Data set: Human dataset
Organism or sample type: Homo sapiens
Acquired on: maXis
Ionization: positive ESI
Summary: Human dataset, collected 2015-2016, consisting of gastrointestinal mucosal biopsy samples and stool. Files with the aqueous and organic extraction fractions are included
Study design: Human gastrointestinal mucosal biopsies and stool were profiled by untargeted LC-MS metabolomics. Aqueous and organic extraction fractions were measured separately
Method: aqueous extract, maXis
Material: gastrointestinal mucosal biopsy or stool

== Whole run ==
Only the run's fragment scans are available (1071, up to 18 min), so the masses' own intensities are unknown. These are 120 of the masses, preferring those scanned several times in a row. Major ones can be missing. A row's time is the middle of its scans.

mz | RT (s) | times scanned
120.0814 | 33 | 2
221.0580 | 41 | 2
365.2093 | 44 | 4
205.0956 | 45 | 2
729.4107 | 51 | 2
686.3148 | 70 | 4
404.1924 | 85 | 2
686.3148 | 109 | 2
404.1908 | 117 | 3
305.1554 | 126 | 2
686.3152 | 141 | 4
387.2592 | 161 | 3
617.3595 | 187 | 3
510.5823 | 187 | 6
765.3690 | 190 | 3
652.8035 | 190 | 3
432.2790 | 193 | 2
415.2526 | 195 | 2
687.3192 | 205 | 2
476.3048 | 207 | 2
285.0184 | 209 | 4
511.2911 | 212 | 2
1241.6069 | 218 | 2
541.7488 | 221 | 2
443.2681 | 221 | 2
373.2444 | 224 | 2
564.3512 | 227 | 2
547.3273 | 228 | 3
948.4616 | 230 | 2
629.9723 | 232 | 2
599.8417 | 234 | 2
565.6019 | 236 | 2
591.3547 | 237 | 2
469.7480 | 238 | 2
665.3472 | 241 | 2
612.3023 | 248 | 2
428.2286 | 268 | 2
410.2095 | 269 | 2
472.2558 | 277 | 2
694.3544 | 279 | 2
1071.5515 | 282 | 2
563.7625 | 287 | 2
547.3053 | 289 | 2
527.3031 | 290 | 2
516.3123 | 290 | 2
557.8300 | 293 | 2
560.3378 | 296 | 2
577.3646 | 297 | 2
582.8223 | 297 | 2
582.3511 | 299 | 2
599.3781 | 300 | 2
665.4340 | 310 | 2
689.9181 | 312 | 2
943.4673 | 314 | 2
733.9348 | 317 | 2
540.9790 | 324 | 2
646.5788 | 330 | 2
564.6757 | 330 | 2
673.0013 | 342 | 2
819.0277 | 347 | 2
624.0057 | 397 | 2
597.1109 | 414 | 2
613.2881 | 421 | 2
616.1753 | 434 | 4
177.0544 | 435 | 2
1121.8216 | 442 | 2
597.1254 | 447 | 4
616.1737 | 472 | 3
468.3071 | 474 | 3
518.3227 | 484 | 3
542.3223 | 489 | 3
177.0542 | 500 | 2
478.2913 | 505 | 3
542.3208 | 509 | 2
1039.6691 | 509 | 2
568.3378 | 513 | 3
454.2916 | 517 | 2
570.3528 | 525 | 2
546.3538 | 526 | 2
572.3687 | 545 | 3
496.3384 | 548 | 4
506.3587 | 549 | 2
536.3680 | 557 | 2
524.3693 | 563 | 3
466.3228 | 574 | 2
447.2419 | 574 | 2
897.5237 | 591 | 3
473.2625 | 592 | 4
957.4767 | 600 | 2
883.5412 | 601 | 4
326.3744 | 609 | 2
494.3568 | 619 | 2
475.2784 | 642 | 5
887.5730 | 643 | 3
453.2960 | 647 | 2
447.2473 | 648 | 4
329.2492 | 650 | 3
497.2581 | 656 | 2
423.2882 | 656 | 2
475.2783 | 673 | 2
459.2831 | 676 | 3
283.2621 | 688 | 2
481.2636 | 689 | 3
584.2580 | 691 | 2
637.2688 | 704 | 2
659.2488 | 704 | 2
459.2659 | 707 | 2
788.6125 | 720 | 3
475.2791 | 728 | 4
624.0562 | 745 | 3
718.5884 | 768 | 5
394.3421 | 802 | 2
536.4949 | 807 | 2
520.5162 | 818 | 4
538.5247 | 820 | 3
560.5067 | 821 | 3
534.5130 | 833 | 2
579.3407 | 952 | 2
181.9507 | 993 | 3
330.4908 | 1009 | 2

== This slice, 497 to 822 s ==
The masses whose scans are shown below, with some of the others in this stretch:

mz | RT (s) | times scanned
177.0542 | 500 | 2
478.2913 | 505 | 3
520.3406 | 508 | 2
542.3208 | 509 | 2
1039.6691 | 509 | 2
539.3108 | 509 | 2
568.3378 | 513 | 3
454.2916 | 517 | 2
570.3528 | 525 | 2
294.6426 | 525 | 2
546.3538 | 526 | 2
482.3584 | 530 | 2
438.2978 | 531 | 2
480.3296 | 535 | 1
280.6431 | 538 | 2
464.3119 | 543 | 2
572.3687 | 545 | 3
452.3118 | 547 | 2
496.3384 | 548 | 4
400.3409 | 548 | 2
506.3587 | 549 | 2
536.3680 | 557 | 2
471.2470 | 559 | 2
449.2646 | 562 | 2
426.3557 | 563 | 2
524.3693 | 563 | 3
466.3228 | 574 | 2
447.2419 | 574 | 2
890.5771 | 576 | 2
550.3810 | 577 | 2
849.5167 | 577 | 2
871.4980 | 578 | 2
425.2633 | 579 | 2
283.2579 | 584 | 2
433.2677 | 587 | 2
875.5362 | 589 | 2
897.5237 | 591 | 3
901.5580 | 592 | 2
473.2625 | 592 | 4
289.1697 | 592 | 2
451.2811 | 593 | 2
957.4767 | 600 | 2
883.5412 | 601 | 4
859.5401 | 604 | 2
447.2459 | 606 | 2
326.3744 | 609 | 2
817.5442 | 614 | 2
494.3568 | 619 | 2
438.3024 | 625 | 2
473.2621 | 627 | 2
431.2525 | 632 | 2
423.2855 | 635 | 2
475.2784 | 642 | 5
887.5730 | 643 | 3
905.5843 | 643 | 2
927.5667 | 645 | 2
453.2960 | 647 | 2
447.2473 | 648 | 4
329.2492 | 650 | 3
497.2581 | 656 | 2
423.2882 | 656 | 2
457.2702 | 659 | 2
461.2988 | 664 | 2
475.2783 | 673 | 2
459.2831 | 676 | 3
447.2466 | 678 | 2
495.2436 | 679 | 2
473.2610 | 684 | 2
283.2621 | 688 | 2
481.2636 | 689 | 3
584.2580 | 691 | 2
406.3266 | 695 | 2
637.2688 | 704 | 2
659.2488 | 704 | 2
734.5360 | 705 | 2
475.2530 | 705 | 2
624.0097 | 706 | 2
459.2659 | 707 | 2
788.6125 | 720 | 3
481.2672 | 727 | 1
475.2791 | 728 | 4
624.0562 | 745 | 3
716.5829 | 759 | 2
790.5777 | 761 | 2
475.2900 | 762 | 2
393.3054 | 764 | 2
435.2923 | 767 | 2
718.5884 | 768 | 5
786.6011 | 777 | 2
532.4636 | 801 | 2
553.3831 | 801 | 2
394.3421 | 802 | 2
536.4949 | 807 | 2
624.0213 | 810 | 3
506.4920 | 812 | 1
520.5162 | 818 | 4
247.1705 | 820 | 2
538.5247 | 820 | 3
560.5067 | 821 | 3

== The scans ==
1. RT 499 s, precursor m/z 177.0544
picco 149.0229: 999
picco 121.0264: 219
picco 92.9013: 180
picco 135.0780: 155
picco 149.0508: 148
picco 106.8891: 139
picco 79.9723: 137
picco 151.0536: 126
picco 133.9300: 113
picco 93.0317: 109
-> Ion C10H9O3+, likely [M+H]+ of C10H8O3; structure open. Some main peaks are unassigned, so the spectrum may be mixed.

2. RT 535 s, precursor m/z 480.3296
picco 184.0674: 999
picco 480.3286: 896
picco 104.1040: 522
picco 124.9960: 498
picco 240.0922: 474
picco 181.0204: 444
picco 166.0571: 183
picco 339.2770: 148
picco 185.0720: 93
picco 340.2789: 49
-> Ion formula probably C27H46NO6+. The call may need more than this one scan. Some main peaks are unassigned, so the spectrum may be mixed.

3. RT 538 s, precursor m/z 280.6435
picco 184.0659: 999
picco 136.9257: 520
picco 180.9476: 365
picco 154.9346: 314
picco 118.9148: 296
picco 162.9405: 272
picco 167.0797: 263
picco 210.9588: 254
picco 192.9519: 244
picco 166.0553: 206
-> Reads as inorganic or metal-containing ion. A better scan would help confirm this.

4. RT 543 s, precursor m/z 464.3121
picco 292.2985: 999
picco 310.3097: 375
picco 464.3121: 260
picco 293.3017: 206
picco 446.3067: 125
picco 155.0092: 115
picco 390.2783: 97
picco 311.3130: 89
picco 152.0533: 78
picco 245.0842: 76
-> Likely the lipid LPE O-18:2 (C23H46NO6P, [M+H]+).
Peak assignments:
- 155.0092: C3H8O5P+
- 292.2985: C20H38N+
- 310.3097: C20H40NO+
- 390.2783: C20H41NO4P+
- 464.3121: C23H47NO6P+ precursor

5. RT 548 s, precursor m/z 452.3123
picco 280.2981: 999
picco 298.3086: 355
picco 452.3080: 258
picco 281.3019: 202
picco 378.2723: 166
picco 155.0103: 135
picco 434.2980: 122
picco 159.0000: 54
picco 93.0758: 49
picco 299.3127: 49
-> Ion formula probably C22H47NO6P+. Likely class: Glycerophospholipids.
Peak assignments:
- 155.0103: C3H8O5P+
- 280.2981: C19H38N+
- 298.3086: C19H40NO+
- 452.3080: C22H47NO6P+ precursor

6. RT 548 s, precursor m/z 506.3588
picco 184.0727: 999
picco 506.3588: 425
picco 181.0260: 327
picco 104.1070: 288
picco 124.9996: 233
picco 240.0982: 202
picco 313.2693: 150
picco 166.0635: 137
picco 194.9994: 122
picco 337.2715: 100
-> A weak lead: LPC O-18:2, C26H52NO6P, [M+H]+.
Peak assignments:
- 104.1070: C5H14NO+
- 124.9996: C2H6O4P+
- 181.0260: C5H10O5P+
- 184.0727: C5H15NO4P+
- 240.0982: C8H19NO5P+
- 337.2715: C21H37O3+
- 506.3588: C26H53NO6P+ precursor

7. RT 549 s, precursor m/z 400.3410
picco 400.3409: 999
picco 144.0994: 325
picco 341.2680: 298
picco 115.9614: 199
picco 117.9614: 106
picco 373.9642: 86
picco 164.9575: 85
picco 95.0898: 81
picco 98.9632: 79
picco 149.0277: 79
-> Ion formula C23H46NO4+; adduct and structure open.

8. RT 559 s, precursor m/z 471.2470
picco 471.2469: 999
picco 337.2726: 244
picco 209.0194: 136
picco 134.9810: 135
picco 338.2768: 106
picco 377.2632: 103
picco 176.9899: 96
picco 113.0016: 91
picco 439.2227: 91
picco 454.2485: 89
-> Ion formula probably C22H41NaO7P+. Another ion of the same compound would help confirm this.

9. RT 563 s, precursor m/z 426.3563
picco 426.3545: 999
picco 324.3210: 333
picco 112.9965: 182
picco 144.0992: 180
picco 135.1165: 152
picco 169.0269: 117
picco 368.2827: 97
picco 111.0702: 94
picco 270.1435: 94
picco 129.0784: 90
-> Ion formula C25H48NO4+; adduct and structure open. A better scan would help confirm this.

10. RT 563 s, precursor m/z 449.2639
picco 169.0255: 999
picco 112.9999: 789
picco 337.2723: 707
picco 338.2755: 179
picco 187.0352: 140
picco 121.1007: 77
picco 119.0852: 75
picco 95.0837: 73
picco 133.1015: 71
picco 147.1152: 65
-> Ion C22H42O7P+, likely [M+H]+ of C22H41O7P; structure open. Likely class: Glycerophospholipids.
Peak assignments:
- 112.9999: CH6O4P+
- 119.0852: C9H11+
- 121.1007: C9H13+
- 133.1015: C10H13+
- 147.1152: C11H15+
- 169.0255: C4H10O5P+
- 187.0352: C4H12O6P+
- 337.2723: C21H37O3+
Possible structures for C22H41O7P [M+H]+ (probability):
- CCCCCC=CCC=CCCCCCCCC(=O)OCC(O)COP(=O)(O)OC: 0.48
- CCCCCC=CCC=CCCCCCCCC(=O)OC(CO)COP(=O)(O)OC (in silico): 0.05
- not listed: 0.47

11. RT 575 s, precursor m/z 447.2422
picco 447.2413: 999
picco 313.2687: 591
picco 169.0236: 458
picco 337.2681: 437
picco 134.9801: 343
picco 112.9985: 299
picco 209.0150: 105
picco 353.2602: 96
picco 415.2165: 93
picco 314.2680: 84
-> Losses from the precursor: CH4O to 415.2165. No formula scored well. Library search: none.

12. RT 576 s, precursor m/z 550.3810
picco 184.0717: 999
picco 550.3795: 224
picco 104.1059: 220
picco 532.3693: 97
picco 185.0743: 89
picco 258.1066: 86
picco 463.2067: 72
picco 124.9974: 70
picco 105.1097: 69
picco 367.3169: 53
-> Likely the lipid LPC 20:1 (C28H56NO7P, [M+H]+). A better scan would help confirm this.
Peak assignments:
- 104.1059: C5H14NO+
- 184.0717: C5H15NO4P+
- 367.3169: C23H43O3+
- 550.3795: C28H57NO7P+ precursor

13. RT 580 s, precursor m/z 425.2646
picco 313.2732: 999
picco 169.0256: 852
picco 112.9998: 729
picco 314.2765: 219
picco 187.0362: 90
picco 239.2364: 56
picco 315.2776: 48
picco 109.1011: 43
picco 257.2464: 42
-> Tentatively CCCCCCCCCCCCCCCC(=O)OCC(O)COP(=O)(O)OC or a related isomer (C20H41O7P, [M+H]+). Likely class: Glycerophospholipids.
Peak assignments:
- 109.1011: C8H13+
- 112.9998: CH6O4P+
- 169.0256: C4H10O5P+
- 187.0362: C4H12O6P+
- 239.2364: C16H31O+
- 257.2464: C16H33O2+
- 313.2732: C19H37O3+

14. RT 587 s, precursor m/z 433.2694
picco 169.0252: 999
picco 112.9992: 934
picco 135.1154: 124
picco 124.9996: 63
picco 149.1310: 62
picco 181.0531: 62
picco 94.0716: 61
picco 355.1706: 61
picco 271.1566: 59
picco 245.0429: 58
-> Ion formula probably C22H42O6P+.
Peak assignments:
- 112.9992: CH6O4P+
- 124.9996: C2H6O4P+
- 135.1154: C10H15+
- 149.1310: C11H17+
- 169.0252: C4H10O5P+
Possible structures for C22H41O6P [M+H]+ (probability):
- CCCCCCCCC=CCCCCCCCC(=O)OCC1COP(=O)(OC)O1: 0.15
- not listed: 0.85

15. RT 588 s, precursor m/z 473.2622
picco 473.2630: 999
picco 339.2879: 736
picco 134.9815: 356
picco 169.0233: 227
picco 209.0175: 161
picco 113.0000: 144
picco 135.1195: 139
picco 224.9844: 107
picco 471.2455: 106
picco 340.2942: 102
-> Ion C22H43NaO7P+, likely [M+Na]+ of C22H43O7P; structure open. Likely class: Glycerophospholipids. A better scan would help confirm this.
Peak assignments:
- 134.9815: CH5NaO4P+
- 209.0175: C4H11NaO6P+
- 473.2630: C22H43NaO7P+ precursor
Possible structures for C22H43O7P [M+Na]+ (probability):
- CCCCCCCCC=CCCCCCCCC(=O)OCC(O)COP(=O)(O)OC: 0.47
- CCCCCCCCC=CCCCCCCCC(=O)OC(CO)COP(=O)(O)OC: 0.08
- (2-methoxy-3-phosphonooxypropyl) (Z)-octadec-9-enoate, CCCCCCCCC=CCCCCCCCC(=O)OCC(COP(=O)(O)O)OC: 0.03
- not listed: 0.42

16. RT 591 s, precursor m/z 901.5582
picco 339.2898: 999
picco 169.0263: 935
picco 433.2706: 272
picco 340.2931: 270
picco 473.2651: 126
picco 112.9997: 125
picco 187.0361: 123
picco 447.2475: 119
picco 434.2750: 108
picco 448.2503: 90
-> Elutes with scan 15, and the two masses fit one molecule, C22H43O7P, as [M+Na]+ there and [2M+H]+ here. The ion is then C44H87O14P2+.
Peak assignments:
- 112.9997: CH6O4P+
- 169.0263: C4H10O5P+
- 187.0361: C4H12O6P+
- 339.2898: C21H39O3+

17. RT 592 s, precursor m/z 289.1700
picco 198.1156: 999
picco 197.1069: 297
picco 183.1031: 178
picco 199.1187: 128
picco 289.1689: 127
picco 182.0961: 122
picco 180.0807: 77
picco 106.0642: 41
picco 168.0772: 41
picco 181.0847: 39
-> [M+H]+ of C20H20N2; best candidate, uncertain: DTPD, Cc1ccccc1Nc1ccc(Nc2ccccc2C)cc1. Likely class: Benzene and substituted derivatives.
Peak assignments:
- 106.0642: C7H8N+
- 180.0807: C13H10N+
- 182.0961: C13H12N+
- 197.1069: C13H13N2+
- 289.1689: C20H21N2+ precursor
Possible structures for C20H20N2 [M+H]+ (probability):
- DTPD, Cc1ccccc1Nc1ccc(Nc2ccccc2C)cc1: 0.66
- 1-N,4-N-bis(4-methylphenyl)benzene-1,4-diamine, Cc1ccc(Nc2ccc(Nc3ccc(C)cc3)cc2)cc1: 0.08
- 1-N,4-N-bis(3-methylphenyl)benzene-1,4-diamine, Cc1cccc(Nc2ccc(Nc3cccc(C)c3)cc2)c1: 0.03
- not listed: 0.23

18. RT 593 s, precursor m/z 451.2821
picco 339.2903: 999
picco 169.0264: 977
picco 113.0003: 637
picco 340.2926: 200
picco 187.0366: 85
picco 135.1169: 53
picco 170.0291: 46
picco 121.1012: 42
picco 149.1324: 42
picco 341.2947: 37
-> Appears at about the same time as scan 15, and together they fit one molecule, C22H43O7P, as [M+Na]+ there and [M+H]+ here. Tentatively CCCCCCCCC=CCCCCCCCC(=O)OCC(O)COP(=O)(O)OC or a related isomer (C22H43O7P, [M+H]+). Likely class: Glycerophospholipids.
Peak assignments:
- 113.0003: CH6O4P+
- 121.1012: C9H13+
- 135.1169: C10H15+
- 149.1324: C11H17+
- 169.0264: C4H10O5P+
- 187.0366: C4H12O6P+
- 339.2903: C21H39O3+

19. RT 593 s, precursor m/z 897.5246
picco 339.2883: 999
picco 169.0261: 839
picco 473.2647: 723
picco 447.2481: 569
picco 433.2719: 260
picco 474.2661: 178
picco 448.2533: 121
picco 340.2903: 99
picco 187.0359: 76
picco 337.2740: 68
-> Ion formula probably C44H83O14P2+. Another ion of the same compound would help confirm this.
Peak assignments:
- 169.0261: C4H10O5P+
- 187.0359: C4H12O6P+
- 337.2740: C21H37O3+
- 339.2883: C21H39O3+
- 447.2481: C22H40O7P+

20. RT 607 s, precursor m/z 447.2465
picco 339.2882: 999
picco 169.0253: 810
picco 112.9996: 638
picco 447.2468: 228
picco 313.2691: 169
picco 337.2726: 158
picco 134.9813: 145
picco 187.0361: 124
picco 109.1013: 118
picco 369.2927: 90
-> Ion formula probably C20H41NaO7P+. Another ion of the same compound would help confirm this.
Peak assignments:
- 109.1013: C8H13+
- 134.9813: CH5NaO4P+
- 337.2726: C19H38NaO3+
- 339.2882: C19H40NaO3+
- 447.2468: C20H41NaO7P+ precursor

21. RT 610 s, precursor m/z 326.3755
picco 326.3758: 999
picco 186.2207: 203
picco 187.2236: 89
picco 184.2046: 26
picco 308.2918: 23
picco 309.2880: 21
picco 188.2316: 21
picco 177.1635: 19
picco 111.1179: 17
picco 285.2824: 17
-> Tentatively Didecyl-dimethylammonium, CCCCCCCCCC[N+](C)(C)CCCCCCCCCC or a related isomer (C22H48N, [M]+).
Peak assignments:
- 111.1179: C8H15+
- 184.2046: C12H26N+
- 186.2207: C12H28N+
- 326.3758: C22H48N+ precursor

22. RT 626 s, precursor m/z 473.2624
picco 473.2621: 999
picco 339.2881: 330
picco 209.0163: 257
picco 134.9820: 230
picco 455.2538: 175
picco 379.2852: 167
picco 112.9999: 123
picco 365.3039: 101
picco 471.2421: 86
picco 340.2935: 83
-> Ion formula probably C22H43NaO7P+.

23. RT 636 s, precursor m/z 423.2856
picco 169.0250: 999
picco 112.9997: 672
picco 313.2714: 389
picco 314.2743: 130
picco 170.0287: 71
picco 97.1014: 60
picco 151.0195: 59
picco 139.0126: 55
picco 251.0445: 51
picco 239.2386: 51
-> Fragments with one fitting formula: 139.0126 C5H3N2O3+, 97.1014 C7H13+. Ranked ion formulas (unconfirmed): C21H44O6P+, score 0.42. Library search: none.

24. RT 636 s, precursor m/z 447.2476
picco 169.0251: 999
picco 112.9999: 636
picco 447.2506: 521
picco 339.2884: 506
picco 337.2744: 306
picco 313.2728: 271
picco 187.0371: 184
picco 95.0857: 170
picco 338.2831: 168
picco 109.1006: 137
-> Ion formula probably C20H41NaO7P+. The call may need more than this one scan.
Peak assignments:
- 95.0857: C7H11+
- 109.1006: C8H13+
- 313.2728: C19H37O3+
- 339.2884: C19H40NaO3+
- 447.2506: C20H41NaO7P+ precursor
Possible structures for C20H41O7P [M+Na]+ (probability):
- CCCCCCCCCCCCCCCC(=O)OCC(O)COP(=O)(O)OC: 0.33
- not listed: 0.67

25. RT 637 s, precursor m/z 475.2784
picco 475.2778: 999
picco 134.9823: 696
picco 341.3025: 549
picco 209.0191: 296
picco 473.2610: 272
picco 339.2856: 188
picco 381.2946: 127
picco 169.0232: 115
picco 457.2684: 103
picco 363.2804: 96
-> Tentatively CCCCCCCCCCCCCCCCCC(=O)OCC(O)COP(=O)(O)OC or a related isomer (C22H45O7P, [M+Na]+).
Peak assignments:
- 134.9823: CH5NaO4P+
- 339.2856: C19H40NaO3+
- 341.3025: C21H41O3+
- 381.2946: C21H42NaO4+
- 457.2684: C22H43NaO6P+
- 475.2778: C22H45NaO7P+ precursor

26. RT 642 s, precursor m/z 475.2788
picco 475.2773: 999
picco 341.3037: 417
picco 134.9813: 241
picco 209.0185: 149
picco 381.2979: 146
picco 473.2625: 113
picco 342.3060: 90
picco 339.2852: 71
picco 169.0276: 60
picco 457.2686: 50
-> Tentatively CCCCCCCCCCCCCCCCCC(=O)OCC(O)COP(=O)(O)OC or a related isomer (C22H45O7P, [M+Na]+). Likely class: Glycerophospholipids.
Peak assignments:
- 134.9813: CH5NaO4P+
- 209.0185: C4H11NaO6P+
- 339.2852: C19H40NaO3+
- 341.3037: C21H41O3+
- 381.2979: C21H42NaO4+
- 457.2686: C22H43NaO6P+
- 475.2773: C22H45NaO7P+ precursor

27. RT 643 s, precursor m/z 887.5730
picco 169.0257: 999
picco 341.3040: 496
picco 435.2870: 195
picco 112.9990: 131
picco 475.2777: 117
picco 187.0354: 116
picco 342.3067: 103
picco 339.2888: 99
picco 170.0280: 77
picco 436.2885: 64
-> Ion formula probably C44H89O13P2+. Another ion of the same compound would help confirm this.
Peak assignments:
- 112.9990: CH6O4P+
- 169.0257: C4H10O5P+
- 187.0354: C4H12O6P+
- 339.2888: C21H39O3+
- 341.3040: C21H41O3+

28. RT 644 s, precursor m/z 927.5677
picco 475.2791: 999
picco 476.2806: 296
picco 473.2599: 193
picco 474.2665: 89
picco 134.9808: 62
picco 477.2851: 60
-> Comes out with scan 25, and together they fit one molecule, C22H45O7P, as [M+Na]+ there and [2M+Na]+ here. The ion is then C44H90NaO14P2+.
Peak assignments:
- 134.9808: CH5NaO4P+

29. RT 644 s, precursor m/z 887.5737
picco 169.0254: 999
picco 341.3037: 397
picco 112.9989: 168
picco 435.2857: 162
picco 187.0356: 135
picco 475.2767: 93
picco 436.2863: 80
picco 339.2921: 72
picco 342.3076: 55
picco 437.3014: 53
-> Ion formula probably C44H89O13P2+. Another ion of the same compound would help confirm this.
Peak assignments:
- 112.9989: CH6O4P+
- 169.0254: C4H10O5P+
- 187.0356: C4H12O6P+
- 341.3037: C21H41O3+

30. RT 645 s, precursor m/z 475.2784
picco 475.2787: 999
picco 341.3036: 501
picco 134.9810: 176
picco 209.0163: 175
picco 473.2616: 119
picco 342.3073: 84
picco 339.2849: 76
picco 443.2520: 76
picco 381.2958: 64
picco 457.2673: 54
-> Ion formula probably C22H45NaO7P+. Likely class: Glycerophospholipids.
Peak assignments:
- 134.9810: CH5NaO4P+
- 339.2849: C19H40NaO3+
- 341.3036: C21H41O3+
- 381.2958: C21H42NaO4+
- 443.2520: C21H41NaO6P+
- 457.2673: C22H43NaO6P+
- 475.2787: C22H45NaO7P+ precursor

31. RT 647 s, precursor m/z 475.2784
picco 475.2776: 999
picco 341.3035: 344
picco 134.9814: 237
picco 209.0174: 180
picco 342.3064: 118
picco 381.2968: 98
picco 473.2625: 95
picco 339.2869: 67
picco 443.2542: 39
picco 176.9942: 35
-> Tentatively CCCCCCCCCCCCCCCCCC(=O)OCC(O)COP(=O)(O)OC or a related isomer (C22H45O7P, [M+Na]+). Likely class: Glycerophospholipids.
Peak assignments:
- 134.9814: CH5NaO4P+
- 209.0174: C4H11NaO6P+
- 341.3035: C21H41O3+
- 381.2968: C21H42NaO4+
- 443.2542: C21H41NaO6P+
- 475.2776: C22H45NaO7P+ precursor

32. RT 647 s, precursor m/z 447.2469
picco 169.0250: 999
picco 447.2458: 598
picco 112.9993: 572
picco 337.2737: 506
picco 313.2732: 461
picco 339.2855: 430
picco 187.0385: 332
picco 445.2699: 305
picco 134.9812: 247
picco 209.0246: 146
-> Ion formula probably C20H41NaO7P+. The call may need more than this one scan.
Peak assignments:
- 134.9812: CH5NaO4P+
- 313.2732: C19H37O3+
- 339.2855: C19H40NaO3+
- 447.2458: C20H41NaO7P+ precursor
Possible structures for C20H41O7P [M+Na]+ (probability):
- CCCCCCCCCCCCCCCC(=O)OCC(O)COP(=O)(O)OC: 0.39
- not listed: 0.61

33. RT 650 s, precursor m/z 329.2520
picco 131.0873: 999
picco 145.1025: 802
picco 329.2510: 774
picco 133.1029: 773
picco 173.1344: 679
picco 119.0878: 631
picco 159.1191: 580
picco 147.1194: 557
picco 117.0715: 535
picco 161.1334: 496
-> No formula scored well. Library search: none.

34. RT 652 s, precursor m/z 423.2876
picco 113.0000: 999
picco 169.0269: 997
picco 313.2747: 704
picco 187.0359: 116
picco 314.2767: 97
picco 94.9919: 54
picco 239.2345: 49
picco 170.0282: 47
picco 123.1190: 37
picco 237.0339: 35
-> Ranked ion formulas (unconfirmed): C21H44O6P+, score 0.35. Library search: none.

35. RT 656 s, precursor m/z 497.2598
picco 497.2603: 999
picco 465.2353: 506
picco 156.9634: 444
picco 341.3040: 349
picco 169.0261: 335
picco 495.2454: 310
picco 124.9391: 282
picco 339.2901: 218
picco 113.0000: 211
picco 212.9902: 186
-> Losses from the precursor: CH4O to 465.2353. No formula scored well. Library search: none.

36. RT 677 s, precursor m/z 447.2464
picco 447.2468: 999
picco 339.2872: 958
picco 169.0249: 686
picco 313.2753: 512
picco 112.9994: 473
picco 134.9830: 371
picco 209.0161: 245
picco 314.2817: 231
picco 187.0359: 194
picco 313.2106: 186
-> Ranked ion formulas (unconfirmed): C20H41NaO7P+, score 0.22. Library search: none.

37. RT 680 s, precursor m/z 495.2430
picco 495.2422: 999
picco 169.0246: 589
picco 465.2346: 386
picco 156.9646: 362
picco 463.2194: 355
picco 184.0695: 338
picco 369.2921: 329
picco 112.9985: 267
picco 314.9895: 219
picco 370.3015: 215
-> Losses from the precursor: CH2O to 465.2346, CH4O to 463.2194. No formula scored well. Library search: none.

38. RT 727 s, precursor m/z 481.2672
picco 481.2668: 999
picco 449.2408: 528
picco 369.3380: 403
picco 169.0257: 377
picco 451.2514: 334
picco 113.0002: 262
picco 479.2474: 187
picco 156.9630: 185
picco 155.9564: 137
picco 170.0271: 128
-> Losses from the precursor: CH4O to 449.2408. No formula scored well. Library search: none.

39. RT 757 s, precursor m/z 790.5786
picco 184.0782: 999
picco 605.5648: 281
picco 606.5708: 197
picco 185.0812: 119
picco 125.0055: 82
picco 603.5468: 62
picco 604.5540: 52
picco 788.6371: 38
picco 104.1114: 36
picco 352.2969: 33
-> Ion formula C46H81NO7P+; adduct and structure open. A better scan would help confirm this. Some main peaks are unassigned, so the spectrum may be mixed.

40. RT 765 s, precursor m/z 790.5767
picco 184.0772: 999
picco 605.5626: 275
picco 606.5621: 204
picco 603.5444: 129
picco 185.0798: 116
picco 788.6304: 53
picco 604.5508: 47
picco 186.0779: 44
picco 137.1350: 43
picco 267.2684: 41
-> Ion formula probably C46H81NO7P+.

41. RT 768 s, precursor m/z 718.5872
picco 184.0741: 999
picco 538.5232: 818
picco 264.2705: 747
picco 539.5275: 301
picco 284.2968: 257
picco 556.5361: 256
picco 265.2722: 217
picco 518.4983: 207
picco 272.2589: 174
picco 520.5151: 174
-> Losses from the precursor: C6H10O5 to 556.5361, C6H12O6 to 538.5232. No formula scored well. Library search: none.

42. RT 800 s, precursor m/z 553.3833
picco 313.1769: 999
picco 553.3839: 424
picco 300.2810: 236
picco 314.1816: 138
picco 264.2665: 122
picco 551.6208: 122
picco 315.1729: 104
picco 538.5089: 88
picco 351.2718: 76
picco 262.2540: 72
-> Ion formula probably C30H58NaO5S+. A better scan would help confirm this. Some main peaks are unassigned, so the spectrum may be mixed.

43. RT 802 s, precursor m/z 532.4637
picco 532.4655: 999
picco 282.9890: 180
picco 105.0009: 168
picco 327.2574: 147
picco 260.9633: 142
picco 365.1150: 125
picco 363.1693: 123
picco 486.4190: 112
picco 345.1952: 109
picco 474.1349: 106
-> Ion formula probably C32H63NNaO3+. Another ion of the same compound would help confirm this. Some main peaks are unassigned, so the spectrum may be mixed.

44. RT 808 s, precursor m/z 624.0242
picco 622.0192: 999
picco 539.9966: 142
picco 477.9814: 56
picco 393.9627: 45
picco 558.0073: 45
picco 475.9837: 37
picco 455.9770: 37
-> Reads as inorganic or metal-containing ion.

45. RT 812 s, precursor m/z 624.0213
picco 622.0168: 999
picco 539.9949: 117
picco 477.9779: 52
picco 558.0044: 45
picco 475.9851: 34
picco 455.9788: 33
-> Reads as inorganic or metal-containing ion.

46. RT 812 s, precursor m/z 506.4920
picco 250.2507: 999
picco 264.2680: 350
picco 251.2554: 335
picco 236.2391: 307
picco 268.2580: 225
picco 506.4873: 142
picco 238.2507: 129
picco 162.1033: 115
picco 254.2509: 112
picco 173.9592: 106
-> [M+H-H2O]+ of Cer 33:1;O2, C33H65NO3 (rule-based lipid annotation).
Peak assignments:
- 238.2507: C16H32N+
- 250.2507: C17H32N+
- 264.2680: C18H34N+
- 506.4873: C33H64NO2+ precursor

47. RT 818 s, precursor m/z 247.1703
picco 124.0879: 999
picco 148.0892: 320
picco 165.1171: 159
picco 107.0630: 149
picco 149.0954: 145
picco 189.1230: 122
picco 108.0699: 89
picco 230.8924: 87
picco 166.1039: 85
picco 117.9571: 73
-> Ion formula probably C16H23O2+. A better scan would help confirm this.

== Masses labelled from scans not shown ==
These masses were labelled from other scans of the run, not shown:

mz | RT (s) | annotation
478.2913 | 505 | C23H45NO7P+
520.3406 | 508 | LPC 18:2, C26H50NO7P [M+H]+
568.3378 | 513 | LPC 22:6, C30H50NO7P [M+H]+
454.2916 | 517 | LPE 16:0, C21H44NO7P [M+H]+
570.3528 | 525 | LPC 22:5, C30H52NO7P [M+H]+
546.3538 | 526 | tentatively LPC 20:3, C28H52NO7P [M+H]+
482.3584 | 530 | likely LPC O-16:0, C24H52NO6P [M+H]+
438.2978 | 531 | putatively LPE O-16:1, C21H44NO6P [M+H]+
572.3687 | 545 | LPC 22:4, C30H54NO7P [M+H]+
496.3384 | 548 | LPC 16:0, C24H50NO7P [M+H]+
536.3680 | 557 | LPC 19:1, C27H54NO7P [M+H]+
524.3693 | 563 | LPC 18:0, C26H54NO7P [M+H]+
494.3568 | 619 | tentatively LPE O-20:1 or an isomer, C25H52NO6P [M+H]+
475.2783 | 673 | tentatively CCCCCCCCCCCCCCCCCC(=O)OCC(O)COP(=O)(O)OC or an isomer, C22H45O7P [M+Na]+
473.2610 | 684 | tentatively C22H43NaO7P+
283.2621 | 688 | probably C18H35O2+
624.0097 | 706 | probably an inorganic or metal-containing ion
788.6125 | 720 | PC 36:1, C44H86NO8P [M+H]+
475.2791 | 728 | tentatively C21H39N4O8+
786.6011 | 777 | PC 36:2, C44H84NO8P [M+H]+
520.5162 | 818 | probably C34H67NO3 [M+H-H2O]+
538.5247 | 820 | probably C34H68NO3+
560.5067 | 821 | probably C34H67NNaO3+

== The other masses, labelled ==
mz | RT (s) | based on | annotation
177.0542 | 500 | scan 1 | probably C10H8O3 [M+H]+ (the spectrum may be mixed)
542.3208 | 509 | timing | probably [M+Na]+ of the molecule that gives 520.3406 (LPC 18:2)
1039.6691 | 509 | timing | probably [2M+H]+ of the molecule that gives 520.3406 (LPC 18:2)
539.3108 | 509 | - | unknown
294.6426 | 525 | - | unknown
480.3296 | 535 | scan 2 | tentatively C27H46NO6+ (the spectrum may be mixed)
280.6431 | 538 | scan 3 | probably an inorganic or metal-containing ion
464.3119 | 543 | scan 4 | likely LPE O-18:2, C23H46NO6P [M+H]+
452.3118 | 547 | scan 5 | tentatively C22H47NO6P+
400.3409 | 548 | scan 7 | probably C23H46NO4+
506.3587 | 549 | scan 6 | tentatively LPC O-18:2, C26H52NO6P [M+H]+
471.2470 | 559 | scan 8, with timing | probably [M+Na]+ of the molecule that gives 449.2646 (C22H41O7P)
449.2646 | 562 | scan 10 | probably C22H41O7P [M+H]+
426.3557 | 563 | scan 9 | probably C25H48NO4+
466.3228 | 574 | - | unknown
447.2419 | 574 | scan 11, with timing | probably [M+Na]+ of the molecule that gives 425.2633 (tentatively CCCCCCCCCCCCCCCC(=O)OCC(O)COP(=O)(O)OC or an isomer)
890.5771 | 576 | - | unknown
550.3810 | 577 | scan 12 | likely LPC 20:1, C28H56NO7P [M+H]+
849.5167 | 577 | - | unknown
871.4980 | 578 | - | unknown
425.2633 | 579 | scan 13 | tentatively CCCCCCCCCCCCCCCC(=O)OCC(O)COP(=O)(O)OC or an isomer, C20H41O7P [M+H]+
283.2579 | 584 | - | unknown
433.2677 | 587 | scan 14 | tentatively C22H42O6P+
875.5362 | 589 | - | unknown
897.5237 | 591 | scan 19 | tentatively C44H83O14P2+
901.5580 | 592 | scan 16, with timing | probably [2M+H]+ of the molecule that gives 451.2811 (tentatively CCCCCCCCC=CCCCCCCCC(=O)OCC(O)COP(=O)(O)OC or an isomer)
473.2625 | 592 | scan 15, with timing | probably [M+Na]+ of the molecule that gives 451.2811 (tentatively CCCCCCCCC=CCCCCCCCC(=O)OCC(O)COP(=O)(O)OC or an isomer)
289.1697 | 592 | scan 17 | tentatively DTPD, C20H20N2 [M+H]+, usually a lab contaminant
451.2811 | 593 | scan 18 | tentatively CCCCCCCCC=CCCCCCCCC(=O)OCC(O)COP(=O)(O)OC or an isomer, C22H43O7P [M+H]+
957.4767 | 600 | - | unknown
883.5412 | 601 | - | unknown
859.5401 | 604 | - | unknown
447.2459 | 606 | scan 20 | tentatively C20H41NaO7P+
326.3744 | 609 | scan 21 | tentatively Didecyl-dimethylammonium or an isomer, C22H48N [M]+, usually a lab contaminant
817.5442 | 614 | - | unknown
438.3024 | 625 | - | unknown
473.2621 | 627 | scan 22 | tentatively C22H43NaO7P+
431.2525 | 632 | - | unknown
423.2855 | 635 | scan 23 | unknown
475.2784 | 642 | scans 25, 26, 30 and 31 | tentatively CCCCCCCCCCCCCCCCCC(=O)OCC(O)COP(=O)(O)OC or an isomer, C22H45O7P [M+Na]+
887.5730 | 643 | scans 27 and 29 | tentatively C44H89O13P2+
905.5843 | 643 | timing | probably [2M+H]+ of the molecule that gives 475.2784 (tentatively CCCCCCCCCCCCCCCCCC(=O)OCC(O)COP(=O)(O)OC or an isomer)
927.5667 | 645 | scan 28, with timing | probably [2M+Na]+ of the molecule that gives 475.2784 (tentatively CCCCCCCCCCCCCCCCCC(=O)OCC(O)COP(=O)(O)OC or an isomer)
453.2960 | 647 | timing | probably [M+H]+ of the molecule that gives 475.2784 (tentatively CCCCCCCCCCCCCCCCCC(=O)OCC(O)COP(=O)(O)OC or an isomer)
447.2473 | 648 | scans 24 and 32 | tentatively C20H41NaO7P+
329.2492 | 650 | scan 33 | unknown
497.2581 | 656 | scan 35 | unknown
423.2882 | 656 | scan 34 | unknown
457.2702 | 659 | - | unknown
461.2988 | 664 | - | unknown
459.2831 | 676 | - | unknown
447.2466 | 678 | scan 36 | unknown
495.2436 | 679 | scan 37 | unknown
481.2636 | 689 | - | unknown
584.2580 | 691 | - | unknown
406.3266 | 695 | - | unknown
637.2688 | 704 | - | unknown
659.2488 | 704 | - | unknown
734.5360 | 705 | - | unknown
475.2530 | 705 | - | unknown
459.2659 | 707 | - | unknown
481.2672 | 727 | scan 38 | unknown
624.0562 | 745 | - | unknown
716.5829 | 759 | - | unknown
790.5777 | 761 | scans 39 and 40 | probably C46H81NO7P+ (the spectrum may be mixed)
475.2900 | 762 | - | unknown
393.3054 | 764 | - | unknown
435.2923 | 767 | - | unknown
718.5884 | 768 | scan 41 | unknown
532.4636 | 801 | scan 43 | tentatively C32H63NNaO3+ (the spectrum may be mixed)
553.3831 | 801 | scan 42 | tentatively C30H58NaO5S+ (the spectrum may be mixed)
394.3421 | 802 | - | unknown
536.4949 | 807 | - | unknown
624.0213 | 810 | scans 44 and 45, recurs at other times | probably an inorganic or metal-containing ion (perhaps background, or a peak's tail)
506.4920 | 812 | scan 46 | Cer 33:1;O2, C33H65NO3 [M+H-H2O]+
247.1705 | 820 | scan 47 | tentatively C16H23O2+

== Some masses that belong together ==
- At 508 s, 3 masses probably come from one molecule, LPC 18:2 (C26H50NO7P): 520.3406 [M+H]+, 542.3208 [M+Na]+ and 1039.6691 [2M+H]+.
- At 562 s, 2 masses probably come from one molecule, C22H41O7P: 449.2646 [M+H]+ and 471.2470 [M+Na]+.
- At 579 s, 2 masses probably come from one molecule, tentatively CCCCCCCCCCCCCCCC(=O)OCC(O)COP(=O)(O)OC or an isomer (C20H41O7P): 425.2633 [M+H]+ and 447.2419 [M+Na]+.
- At 593 s, 3 masses probably come from one molecule, tentatively CCCCCCCCC=CCCCCCCCC(=O)OCC(O)COP(=O)(O)OC or an isomer (C22H43O7P): 451.2811 [M+H]+, 473.2625 [M+Na]+ and 901.5580 [2M+H]+.
- At 642 s, 4 masses probably come from one molecule, tentatively CCCCCCCCCCCCCCCCCC(=O)OCC(O)COP(=O)(O)OC or an isomer (C22H45O7P): 475.2784 [M+Na]+, 453.2960 [M+H]+, 905.5843 [2M+H]+ and 927.5667 [2M+Na]+.